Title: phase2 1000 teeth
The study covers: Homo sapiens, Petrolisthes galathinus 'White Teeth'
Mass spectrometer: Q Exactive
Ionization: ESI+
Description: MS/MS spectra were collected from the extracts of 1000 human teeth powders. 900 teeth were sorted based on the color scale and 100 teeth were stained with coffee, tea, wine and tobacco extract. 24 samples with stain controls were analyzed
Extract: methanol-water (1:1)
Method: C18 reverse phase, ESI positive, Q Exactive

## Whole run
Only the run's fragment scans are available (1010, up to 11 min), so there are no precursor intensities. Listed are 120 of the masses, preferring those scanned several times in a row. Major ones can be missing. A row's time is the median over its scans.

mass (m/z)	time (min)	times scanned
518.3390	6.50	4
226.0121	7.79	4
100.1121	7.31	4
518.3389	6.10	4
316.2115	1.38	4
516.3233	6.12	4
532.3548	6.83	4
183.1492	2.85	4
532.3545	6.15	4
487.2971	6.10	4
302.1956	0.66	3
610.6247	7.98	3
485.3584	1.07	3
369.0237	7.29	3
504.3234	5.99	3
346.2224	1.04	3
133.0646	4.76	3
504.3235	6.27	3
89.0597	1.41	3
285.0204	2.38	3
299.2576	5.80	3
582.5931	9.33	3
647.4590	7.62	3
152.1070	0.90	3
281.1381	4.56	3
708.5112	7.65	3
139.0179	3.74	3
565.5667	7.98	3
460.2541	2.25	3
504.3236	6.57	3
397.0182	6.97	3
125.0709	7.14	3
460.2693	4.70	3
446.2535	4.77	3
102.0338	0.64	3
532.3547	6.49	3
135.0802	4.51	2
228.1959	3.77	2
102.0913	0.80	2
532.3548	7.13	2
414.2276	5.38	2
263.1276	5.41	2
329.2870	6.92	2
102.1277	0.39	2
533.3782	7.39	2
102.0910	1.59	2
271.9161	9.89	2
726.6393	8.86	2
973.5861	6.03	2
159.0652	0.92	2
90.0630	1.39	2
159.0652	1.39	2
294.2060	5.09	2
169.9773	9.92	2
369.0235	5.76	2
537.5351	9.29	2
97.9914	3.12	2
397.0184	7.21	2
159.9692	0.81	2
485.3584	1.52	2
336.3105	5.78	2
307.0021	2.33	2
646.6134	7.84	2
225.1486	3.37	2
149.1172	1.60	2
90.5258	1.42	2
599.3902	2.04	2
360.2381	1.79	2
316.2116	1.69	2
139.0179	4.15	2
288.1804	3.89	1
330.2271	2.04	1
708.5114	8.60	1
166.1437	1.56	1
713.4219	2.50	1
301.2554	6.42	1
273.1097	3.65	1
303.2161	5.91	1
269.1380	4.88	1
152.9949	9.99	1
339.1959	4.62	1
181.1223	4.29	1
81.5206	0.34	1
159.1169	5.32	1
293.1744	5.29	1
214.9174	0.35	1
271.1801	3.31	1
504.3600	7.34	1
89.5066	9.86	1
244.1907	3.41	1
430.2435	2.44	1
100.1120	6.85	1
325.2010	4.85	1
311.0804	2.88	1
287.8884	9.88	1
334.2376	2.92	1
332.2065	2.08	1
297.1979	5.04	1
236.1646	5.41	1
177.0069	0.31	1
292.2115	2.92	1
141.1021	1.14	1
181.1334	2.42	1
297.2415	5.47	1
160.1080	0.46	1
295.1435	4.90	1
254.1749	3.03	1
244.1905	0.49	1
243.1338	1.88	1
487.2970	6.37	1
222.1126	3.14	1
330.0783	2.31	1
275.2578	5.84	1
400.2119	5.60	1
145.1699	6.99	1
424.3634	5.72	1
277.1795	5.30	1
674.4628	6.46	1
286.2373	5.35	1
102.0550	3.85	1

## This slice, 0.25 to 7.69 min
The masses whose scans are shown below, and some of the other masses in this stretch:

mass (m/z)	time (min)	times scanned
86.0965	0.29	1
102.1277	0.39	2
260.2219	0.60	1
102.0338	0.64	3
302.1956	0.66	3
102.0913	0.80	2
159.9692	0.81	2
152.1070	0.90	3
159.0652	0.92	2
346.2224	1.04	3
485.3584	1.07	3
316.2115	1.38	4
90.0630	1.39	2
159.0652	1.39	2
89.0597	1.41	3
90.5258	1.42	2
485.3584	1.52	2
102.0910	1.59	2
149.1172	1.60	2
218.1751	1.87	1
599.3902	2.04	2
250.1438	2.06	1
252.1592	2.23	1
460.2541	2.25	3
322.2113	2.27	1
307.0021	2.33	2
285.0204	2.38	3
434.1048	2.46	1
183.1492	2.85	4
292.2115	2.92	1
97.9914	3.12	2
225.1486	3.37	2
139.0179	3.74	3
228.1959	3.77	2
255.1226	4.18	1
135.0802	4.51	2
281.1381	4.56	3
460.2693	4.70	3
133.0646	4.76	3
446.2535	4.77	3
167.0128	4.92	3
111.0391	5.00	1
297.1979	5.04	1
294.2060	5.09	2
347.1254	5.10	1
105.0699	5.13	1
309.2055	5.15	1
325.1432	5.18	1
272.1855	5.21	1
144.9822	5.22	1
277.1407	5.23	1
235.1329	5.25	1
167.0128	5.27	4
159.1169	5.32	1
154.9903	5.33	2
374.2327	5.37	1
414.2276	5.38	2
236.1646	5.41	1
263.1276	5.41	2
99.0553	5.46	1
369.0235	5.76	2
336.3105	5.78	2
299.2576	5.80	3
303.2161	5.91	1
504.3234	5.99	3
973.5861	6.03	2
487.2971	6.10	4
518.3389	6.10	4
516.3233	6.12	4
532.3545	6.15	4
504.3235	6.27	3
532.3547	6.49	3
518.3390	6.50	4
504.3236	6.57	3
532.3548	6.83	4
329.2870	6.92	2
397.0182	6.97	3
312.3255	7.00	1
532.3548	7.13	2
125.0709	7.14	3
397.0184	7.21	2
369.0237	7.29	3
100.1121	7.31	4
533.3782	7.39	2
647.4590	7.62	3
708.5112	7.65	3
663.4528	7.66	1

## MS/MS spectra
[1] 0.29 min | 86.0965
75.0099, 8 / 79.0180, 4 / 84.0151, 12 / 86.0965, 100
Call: Ion formula C5H12N+; adduct and structure open.

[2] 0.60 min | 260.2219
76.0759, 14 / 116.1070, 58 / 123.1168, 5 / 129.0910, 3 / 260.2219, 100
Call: Tentative composition C14H30NO3+. Estimated probability 0.83.
Peak formulas, by exact mass:
76.0759 C3H10NO+
116.1070 C6H14NO+
123.1168 C9H15+
129.0910 C7H13O2+
260.2219 C14H30NO3+ (precursor)

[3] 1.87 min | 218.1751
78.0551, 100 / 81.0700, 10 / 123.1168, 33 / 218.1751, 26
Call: Ion C11H24NO3+, likely [M+H]+ of C11H23NO3; structure open. Estimated probability 0.92.
Chance of each structure for C11H23NO3 [M+H]+:
CC1(C)CC(O)CC(C)(C)N1CC(O)O (in silico): 0.12
other: 0.88
Peak formulas, by exact mass:
78.0551 C2H8NO2+
81.0700 C6H9+
123.1168 C9H15+
218.1751 C11H24NO3+ (precursor)

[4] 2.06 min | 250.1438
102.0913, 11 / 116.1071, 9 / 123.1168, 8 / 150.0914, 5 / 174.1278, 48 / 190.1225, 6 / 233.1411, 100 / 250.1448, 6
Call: Ion formula C14H20NO3+; adduct and structure open. Estimated probability 0.99.
Peak formulas, by exact mass:
102.0913 C5H12NO+
116.1071 C6H14NO+
123.1168 C9H15+
150.0914 C9H12NO+
174.1278 C12H16N+
190.1225 C12H16NO+
233.1411 C14H19NO2+•
250.1448 C14H20NO3+ (precursor)

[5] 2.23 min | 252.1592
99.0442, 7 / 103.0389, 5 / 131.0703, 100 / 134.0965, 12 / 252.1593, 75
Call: Ion C14H22NO3+, likely [M+H]+ of C14H21NO3; structure open. Estimated probability 0.71.
Peak formulas, by exact mass:
99.0442 C5H7O2+
103.0389 C4H7O3+
131.0703 C6H11O3+
134.0965 C9H12N+
252.1593 C14H22NO3+ (precursor)

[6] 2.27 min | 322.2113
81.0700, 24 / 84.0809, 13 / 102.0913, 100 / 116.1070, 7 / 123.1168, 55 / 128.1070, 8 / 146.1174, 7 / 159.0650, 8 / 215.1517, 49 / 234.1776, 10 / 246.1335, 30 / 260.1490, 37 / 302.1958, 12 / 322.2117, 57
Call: Small ions: 123.1168 C9H15+, 84.0809 C5H10N+, 81.0700 C6H9+.

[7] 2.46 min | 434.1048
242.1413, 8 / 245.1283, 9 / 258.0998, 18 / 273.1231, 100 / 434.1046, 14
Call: Ranked ion formulas (unconfirmed): C16H24N3O7S2+ 0.21.

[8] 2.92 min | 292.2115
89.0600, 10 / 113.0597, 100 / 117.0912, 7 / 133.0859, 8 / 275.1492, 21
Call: Ion C14H30NO5+, likely [M+NH4]+ of C14H26O5; structure open. Estimated probability 0.92.
Peak formulas, by exact mass:
89.0600 C4H9O2+
113.0597 C6H9O2+
117.0912 C6H13O2+
133.0859 C6H13O3+

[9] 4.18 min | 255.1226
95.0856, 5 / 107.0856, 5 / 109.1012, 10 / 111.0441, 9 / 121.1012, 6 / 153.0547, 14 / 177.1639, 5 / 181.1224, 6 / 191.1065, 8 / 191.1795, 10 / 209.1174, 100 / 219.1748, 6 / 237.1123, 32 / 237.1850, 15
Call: Ion formula C13H19O5+; adduct and structure open. Estimated probability 1.00.
Peak formulas, by exact mass:
95.0856 C7H11+
107.0856 C8H11+
109.1012 C8H13+
111.0441 C6H7O2+
121.1012 C9H13+
153.0547 C8H9O3+
181.1224 C11H17O2+
191.1065 C12H15O2+
209.1174 C12H17O3+
237.1123 C13H17O4+

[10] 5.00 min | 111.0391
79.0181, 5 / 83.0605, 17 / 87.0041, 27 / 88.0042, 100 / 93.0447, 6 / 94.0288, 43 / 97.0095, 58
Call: No annotation.

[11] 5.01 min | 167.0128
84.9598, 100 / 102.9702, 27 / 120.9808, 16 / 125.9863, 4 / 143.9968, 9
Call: Reads as inorganic or metal-containing ion. Estimated probability 0.80.

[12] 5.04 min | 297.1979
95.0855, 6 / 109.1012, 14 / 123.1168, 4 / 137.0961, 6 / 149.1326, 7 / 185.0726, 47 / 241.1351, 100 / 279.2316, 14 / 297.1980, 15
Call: Mass differences fit C4H8 to 241.1351. Small ions: 149.1326 C11H17+, 109.1012 C8H13+, 95.0855 C7H11+.

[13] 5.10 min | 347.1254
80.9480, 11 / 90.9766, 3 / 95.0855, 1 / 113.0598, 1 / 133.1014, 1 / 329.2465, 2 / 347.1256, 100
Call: Ion formula C20H20NaO4+; adduct and structure open. This ion alone may not settle the call.

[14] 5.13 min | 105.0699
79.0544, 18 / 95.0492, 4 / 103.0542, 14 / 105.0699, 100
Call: Ion formula C8H9+; adduct and structure open.

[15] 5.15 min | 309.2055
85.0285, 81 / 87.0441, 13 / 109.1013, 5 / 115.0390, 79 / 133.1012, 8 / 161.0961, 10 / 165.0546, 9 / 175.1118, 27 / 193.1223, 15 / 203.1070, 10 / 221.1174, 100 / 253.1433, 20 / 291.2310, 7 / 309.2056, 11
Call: Ion C18H29O4+, likely [M+H]+ of C18H28O4; structure open. Estimated probability 0.84.
Peak formulas, by exact mass:
85.0285 C4H5O2+
87.0441 C4H7O2+
109.1013 C8H13+
115.0390 C5H7O3+
133.1012 C10H13+
161.0961 C11H13O+
165.0546 C9H9O3+
175.1118 C12H15O+
193.1223 C12H17O2+
221.1174 C13H17O3+
253.1433 C14H21O4+
309.2056 C18H29O4+ (precursor)

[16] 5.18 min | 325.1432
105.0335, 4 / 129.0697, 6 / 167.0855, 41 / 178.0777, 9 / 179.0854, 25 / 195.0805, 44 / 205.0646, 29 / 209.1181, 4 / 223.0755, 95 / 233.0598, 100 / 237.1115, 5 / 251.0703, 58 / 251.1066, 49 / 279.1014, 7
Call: Ion C20H21O4+, likely [M+H]+ of C20H20O4; structure open. Estimated probability 0.97.
Chance of each structure for C20H20O4 [M+H]+:
diethyl (E)-2,3-diphenylbut-2-enedioate, CCOC(=O)C(=C(C(=O)OCC)c1ccccc1)c1ccccc1: 0.34
other: 0.66
Peak formulas, by exact mass:
105.0335 C7H5O+
129.0697 C10H9+
167.0855 C13H11+
179.0854 C14H11+
195.0805 C14H11O+
205.0646 C15H9O+
209.1181 C12H17O3+
223.0755 C15H11O2+
237.1115 C13H17O4+
251.0703 C16H11O3+
251.1066 C17H15O2+
279.1014 C18H15O3+

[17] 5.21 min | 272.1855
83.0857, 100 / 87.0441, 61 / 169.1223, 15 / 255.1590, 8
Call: [M+NH4]+ of C14H22O4; best candidate, uncertain: 6-(2-methylprop-2-enoyloxy)hexyl 2-methylprop-2-enoate, C=C(C)C(=O)OCCCCCCOC(=O)C(=C)C. Estimated probability 0.66.
Chance of each structure for C14H22O4 [M+NH4]+:
6-(2-methylprop-2-enoyloxy)hexyl 2-methylprop-2-enoate, C=C(C)C(=O)OCCCCCCOC(=O)C(=C)C: 0.66
6-but-2-enoyloxyhexyl but-2-enoate, CC=CC(=O)OCCCCCCOC(=O)C=CC: 0.05
other: 0.29
Peak formulas, by exact mass:
83.0857 C6H11+
87.0441 C4H7O2+
169.1223 C10H17O2+
255.1590 C14H23O4+

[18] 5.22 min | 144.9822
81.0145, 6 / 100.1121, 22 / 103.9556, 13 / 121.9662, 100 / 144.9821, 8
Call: Reads as inorganic or metal-containing ion. This scan alone may not settle the call. Estimated probability 0.74.

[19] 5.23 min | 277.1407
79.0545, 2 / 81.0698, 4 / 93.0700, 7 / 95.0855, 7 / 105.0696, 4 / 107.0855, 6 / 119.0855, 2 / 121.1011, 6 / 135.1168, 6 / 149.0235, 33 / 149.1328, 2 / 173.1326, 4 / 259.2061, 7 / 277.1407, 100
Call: Elutes with scan 17, and the two masses fit one molecule, C14H22O4, as [M+NH4]+ there and [M+Na]+ here. The ion is then C14H22NaO4+.
Peak formulas, by exact mass:
79.0545 C6H7+
81.0698 C6H9+
93.0700 C7H9+
95.0855 C7H11+
105.0696 C8H9+
107.0855 C8H11+
119.0855 C9H11+
121.1011 C9H13+
135.1168 C10H15+
149.1328 C11H17+
173.1326 C13H17+
277.1407 C14H22NaO4+ (precursor)

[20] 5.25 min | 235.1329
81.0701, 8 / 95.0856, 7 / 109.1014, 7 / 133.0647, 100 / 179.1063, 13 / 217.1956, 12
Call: Ion C14H19O3+, likely [M+H]+ of C14H18O3; structure open. Estimated probability 0.82.
Peak formulas, by exact mass:
81.0701 C6H9+
95.0856 C7H11+
109.1014 C8H13+
133.0647 C9H9O+
179.1063 C11H15O2+

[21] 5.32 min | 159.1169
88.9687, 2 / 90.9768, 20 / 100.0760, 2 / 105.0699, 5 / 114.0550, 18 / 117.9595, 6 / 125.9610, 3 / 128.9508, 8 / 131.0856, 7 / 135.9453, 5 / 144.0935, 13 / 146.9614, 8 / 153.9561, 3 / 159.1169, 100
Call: Tentative composition C12H15+. May be an in-source fragment.

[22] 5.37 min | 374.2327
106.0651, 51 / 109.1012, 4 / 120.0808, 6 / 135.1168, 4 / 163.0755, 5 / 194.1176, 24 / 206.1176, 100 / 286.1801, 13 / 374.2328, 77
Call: Ion formula C22H32NO4+; adduct and structure open. Estimated probability 0.95.
Peak formulas, by exact mass:
106.0651 C7H8N+
109.1012 C8H13+
120.0808 C8H10N+
135.1168 C10H15+
163.0755 C10H11O2+
194.1176 C11H16NO2+
206.1176 C12H16NO2+
286.1801 C18H24NO2+
374.2328 C22H32NO4+ (precursor)

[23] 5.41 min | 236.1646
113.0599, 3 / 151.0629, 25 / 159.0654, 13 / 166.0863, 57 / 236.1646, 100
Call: [M+H]+ of C14H21NO2; best candidate, uncertain: Padimate A, CCCCCOC(=O)c1ccc(N(C)C)cc1. Estimated probability 0.63. Class: Benzene and substituted derivatives.
Chance of each structure for C14H21NO2 [M+H]+:
Padimate A, CCCCCOC(=O)c1ccc(N(C)C)cc1: 0.78
3-methylbutyl 3-(dimethylamino)benzoate, CC(C)CCOC(=O)c1cccc(N(C)C)c1: 0.04
other: 0.18
Peak formulas, by exact mass:
113.0599 C6H9O2+
151.0629 C8H9NO2+•
166.0863 C9H12NO2+
236.1646 C14H22NO2+ (precursor)

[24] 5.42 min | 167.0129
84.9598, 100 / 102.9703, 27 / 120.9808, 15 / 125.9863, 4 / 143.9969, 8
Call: Reads as inorganic or metal-containing ion. Estimated probability 0.80.

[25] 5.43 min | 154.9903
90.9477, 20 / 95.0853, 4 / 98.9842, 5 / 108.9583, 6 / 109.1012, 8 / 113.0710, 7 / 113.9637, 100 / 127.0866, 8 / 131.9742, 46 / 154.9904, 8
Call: Reads as inorganic or metal-containing ion. Estimated probability 0.80.

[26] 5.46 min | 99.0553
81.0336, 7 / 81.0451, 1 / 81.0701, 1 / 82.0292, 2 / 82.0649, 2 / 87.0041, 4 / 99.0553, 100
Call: Ion C4H7N2O+, likely [M+H]+ of C4H6N2O; structure open.

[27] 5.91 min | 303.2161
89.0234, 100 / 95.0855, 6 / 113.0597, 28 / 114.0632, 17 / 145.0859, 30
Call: Ion C16H31O5+, likely [M+H]+ of C16H30O5; structure open. Estimated probability 0.95.
Peak formulas, by exact mass:
89.0234 C3H5O3+
95.0855 C7H11+
113.0597 C6H9O2+
145.0859 C7H13O3+

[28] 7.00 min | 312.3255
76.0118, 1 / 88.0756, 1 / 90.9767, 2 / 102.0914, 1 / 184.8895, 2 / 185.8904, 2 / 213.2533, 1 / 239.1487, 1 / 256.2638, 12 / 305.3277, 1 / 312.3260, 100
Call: Ion C20H42NO+, likely [M+H]+ of C20H41NO; structure open. Estimated probability 0.95.
Chance of each structure for C20H41NO [M+H]+:
Palmitamide, N-isobutyl-, CCCCCCCCCCCCCCCC(=O)NCC(C)C: 0.10
N-butylhexadecanamide, CCCCCCCCCCCCCCCC(=O)NCCCC: 0.05
other: 0.85
Peak formulas, by exact mass:
88.0756 C4H10NO+
102.0914 C5H12NO+
256.2638 C16H34NO+
312.3260 C20H42NO+ (precursor)

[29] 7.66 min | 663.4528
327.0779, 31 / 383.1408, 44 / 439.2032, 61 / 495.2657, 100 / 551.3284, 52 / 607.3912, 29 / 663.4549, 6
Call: [M+H]+ of C42H63O4P, probably Tris(2,4-di-tert-butylphenyl)phosphate, CC(C)(C)c1ccc(OP(=O)(Oc2ccc(C(C)(C)C)cc2C(C)(C)C)Oc2ccc(C(C)(C)C)cc2C(C)(C)C)c(C(C)(C)C)c1. Estimated probability 0.77. Class: Organic phosphoric acids and derivatives.
Chance of each structure for C42H63O4P [M+H]+:
Tris(2,4-di-tert-butylphenyl)phosphate, CC(C)(C)c1ccc(OP(=O)(Oc2ccc(C(C)(C)C)cc2C(C)(C)C)Oc2ccc(C(C)(C)C)cc2C(C)(C)C)c(C(C)(C)C)c1: 0.77
tris(3,5-ditert-butylphenyl) phosphate, CC(C)(C)c1cc(OP(=O)(Oc2cc(C(C)(C)C)cc(C(C)(C)C)c2)Oc2cc(C(C)(C)C)cc(C(C)(C)C)c2)cc(C(C)(C)C)c1: 0.04
other: 0.19
Peak formulas, by exact mass:
327.0779 C18H16O4P+
383.1408 C22H24O4P+
439.2032 C26H32O4P+
495.2657 C30H40O4P+
551.3284 C34H48O4P+
607.3912 C38H56O4P+
663.4549 C42H64O4P+ (precursor)

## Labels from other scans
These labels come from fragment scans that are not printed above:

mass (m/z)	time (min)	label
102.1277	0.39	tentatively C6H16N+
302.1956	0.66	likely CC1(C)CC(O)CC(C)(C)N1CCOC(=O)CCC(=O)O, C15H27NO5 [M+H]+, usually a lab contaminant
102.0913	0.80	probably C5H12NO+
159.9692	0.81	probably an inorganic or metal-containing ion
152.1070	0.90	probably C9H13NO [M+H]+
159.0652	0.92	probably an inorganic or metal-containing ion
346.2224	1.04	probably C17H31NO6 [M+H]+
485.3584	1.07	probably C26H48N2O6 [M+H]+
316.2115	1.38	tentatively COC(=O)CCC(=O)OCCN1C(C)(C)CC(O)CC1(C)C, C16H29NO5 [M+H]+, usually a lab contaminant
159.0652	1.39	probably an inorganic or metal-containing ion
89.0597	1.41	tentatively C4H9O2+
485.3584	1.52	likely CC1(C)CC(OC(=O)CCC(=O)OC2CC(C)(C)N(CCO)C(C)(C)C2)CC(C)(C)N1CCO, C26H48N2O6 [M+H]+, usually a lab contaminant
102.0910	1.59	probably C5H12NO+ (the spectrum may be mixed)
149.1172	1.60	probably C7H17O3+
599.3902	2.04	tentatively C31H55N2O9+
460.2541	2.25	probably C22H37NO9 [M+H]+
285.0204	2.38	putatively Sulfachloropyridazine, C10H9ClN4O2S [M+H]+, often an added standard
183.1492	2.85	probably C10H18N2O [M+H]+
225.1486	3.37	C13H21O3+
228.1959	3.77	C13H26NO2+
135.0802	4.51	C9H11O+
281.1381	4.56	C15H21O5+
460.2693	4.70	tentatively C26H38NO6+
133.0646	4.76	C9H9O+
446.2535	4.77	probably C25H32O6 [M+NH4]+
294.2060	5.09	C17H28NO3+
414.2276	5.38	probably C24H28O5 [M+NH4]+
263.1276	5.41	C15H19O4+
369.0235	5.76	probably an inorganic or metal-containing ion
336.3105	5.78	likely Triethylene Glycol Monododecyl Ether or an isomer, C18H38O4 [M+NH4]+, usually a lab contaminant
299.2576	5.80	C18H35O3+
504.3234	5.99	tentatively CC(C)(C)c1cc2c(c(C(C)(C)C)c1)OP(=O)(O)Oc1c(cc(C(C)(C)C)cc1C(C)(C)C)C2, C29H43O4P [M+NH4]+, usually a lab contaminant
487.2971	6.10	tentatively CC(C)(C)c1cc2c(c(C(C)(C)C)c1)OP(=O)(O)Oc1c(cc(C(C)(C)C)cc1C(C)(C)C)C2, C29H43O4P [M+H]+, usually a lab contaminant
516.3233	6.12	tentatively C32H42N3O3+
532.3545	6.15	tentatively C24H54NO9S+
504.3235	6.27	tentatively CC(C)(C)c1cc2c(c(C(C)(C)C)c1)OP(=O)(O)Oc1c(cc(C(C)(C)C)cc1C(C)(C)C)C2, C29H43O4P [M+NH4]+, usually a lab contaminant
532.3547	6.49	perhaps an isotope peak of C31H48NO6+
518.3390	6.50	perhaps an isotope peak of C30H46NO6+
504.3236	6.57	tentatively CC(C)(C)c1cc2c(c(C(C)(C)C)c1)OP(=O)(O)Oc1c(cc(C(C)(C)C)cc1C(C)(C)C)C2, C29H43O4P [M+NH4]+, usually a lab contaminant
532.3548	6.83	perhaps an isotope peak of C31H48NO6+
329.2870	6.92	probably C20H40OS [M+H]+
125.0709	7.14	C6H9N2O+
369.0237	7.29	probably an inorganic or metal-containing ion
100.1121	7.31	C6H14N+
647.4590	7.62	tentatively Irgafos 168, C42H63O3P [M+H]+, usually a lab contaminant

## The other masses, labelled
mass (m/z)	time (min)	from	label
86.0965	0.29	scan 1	probably C5H12N+
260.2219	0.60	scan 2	tentatively C14H30NO3+
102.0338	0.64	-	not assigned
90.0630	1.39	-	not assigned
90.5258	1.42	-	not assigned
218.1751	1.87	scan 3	probably C11H23NO3 [M+H]+
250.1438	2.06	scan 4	C14H20NO3+
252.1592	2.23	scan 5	probably C14H21NO3 [M+H]+
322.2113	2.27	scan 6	not assigned
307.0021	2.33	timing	probably [M+Na]+ of the molecule that gives 285.0204 (putatively Sulfachloropyridazine), often an added standard
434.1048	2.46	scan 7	not assigned
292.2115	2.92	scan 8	probably C14H26O5 [M+NH4]+
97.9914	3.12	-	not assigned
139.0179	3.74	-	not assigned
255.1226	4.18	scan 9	C13H19O5+
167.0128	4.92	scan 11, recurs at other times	probably an inorganic or metal-containing ion (perhaps background, or a peak's tail)
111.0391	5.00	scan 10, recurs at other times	not assigned (perhaps background, or a peak's tail)
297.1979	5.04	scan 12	not assigned
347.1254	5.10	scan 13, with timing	probably [M+Na]+ of the molecule that gives 325.1432 (C20H20O4)
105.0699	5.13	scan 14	probably C8H9+
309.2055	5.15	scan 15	probably C18H28O4 [M+H]+
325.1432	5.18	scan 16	probably C20H20O4 [M+H]+
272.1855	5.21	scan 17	tentatively 6-(2-methylprop-2-enoyloxy)hexyl 2-methylprop-2-enoate, C14H22O4 [M+NH4]+
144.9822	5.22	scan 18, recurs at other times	probably an inorganic or metal-containing ion (perhaps background, or a peak's tail)
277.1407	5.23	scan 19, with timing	probably [M+Na]+ of the molecule that gives 272.1855 (C14H22O4)
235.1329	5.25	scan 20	probably C14H18O3 [M+H]+
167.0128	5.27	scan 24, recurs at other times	probably an inorganic or metal-containing ion (perhaps background, or a peak's tail)
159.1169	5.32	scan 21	tentatively C12H15+
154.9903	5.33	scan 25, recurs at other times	probably an inorganic or metal-containing ion (perhaps background, or a peak's tail)
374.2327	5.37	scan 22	C22H32NO4+
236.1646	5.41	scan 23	tentatively Padimate A, C14H21NO2 [M+H]+
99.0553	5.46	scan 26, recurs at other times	probably C4H6N2O [M+H]+ (perhaps background, or a peak's tail)
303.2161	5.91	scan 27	probably C16H30O5 [M+H]+
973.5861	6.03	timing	probably [2M+H]+ of the molecule that gives 487.2971 (C29H43O4P), usually a lab contaminant
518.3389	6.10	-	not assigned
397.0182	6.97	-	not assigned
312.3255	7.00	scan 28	probably C20H41NO [M+H]+
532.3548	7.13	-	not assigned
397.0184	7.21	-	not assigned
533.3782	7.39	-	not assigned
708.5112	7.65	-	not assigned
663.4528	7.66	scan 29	likely Tris(2,4-di-tert-butylphenyl)phosphate, C42H63O4P [M+H]+, usually a lab contaminant

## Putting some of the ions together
- At 2.38 min, 2 masses probably come from one molecule, putatively Sulfachloropyridazine (C10H9ClN4O2S), often an added standard: 285.0204 [M+H]+ and 307.0021 [M+Na]+.
- At 5.18 min, 2 masses probably come from one molecule, C20H20O4: 325.1432 [M+H]+ and 347.1254 [M+Na]+.
- At 5.21 min, 2 masses probably come from one molecule, tentatively 6-(2-methylprop-2-enoyloxy)hexyl 2-methylprop-2-enoate (C14H22O4): 272.1855 [M+NH4]+ and 277.1407 [M+Na]+.
- At 6.10 min, 2 masses probably come from one molecule, tentatively CC(C)(C)c1cc2c(c(C(C)(C)C)c1)OP(=O)(O)Oc1c(cc(C(C)(C)C)cc1C(C)(C)C)C2 (C29H43O4P), usually a lab contaminant: 487.2971 [M+H]+ and 973.5861 [2M+H]+.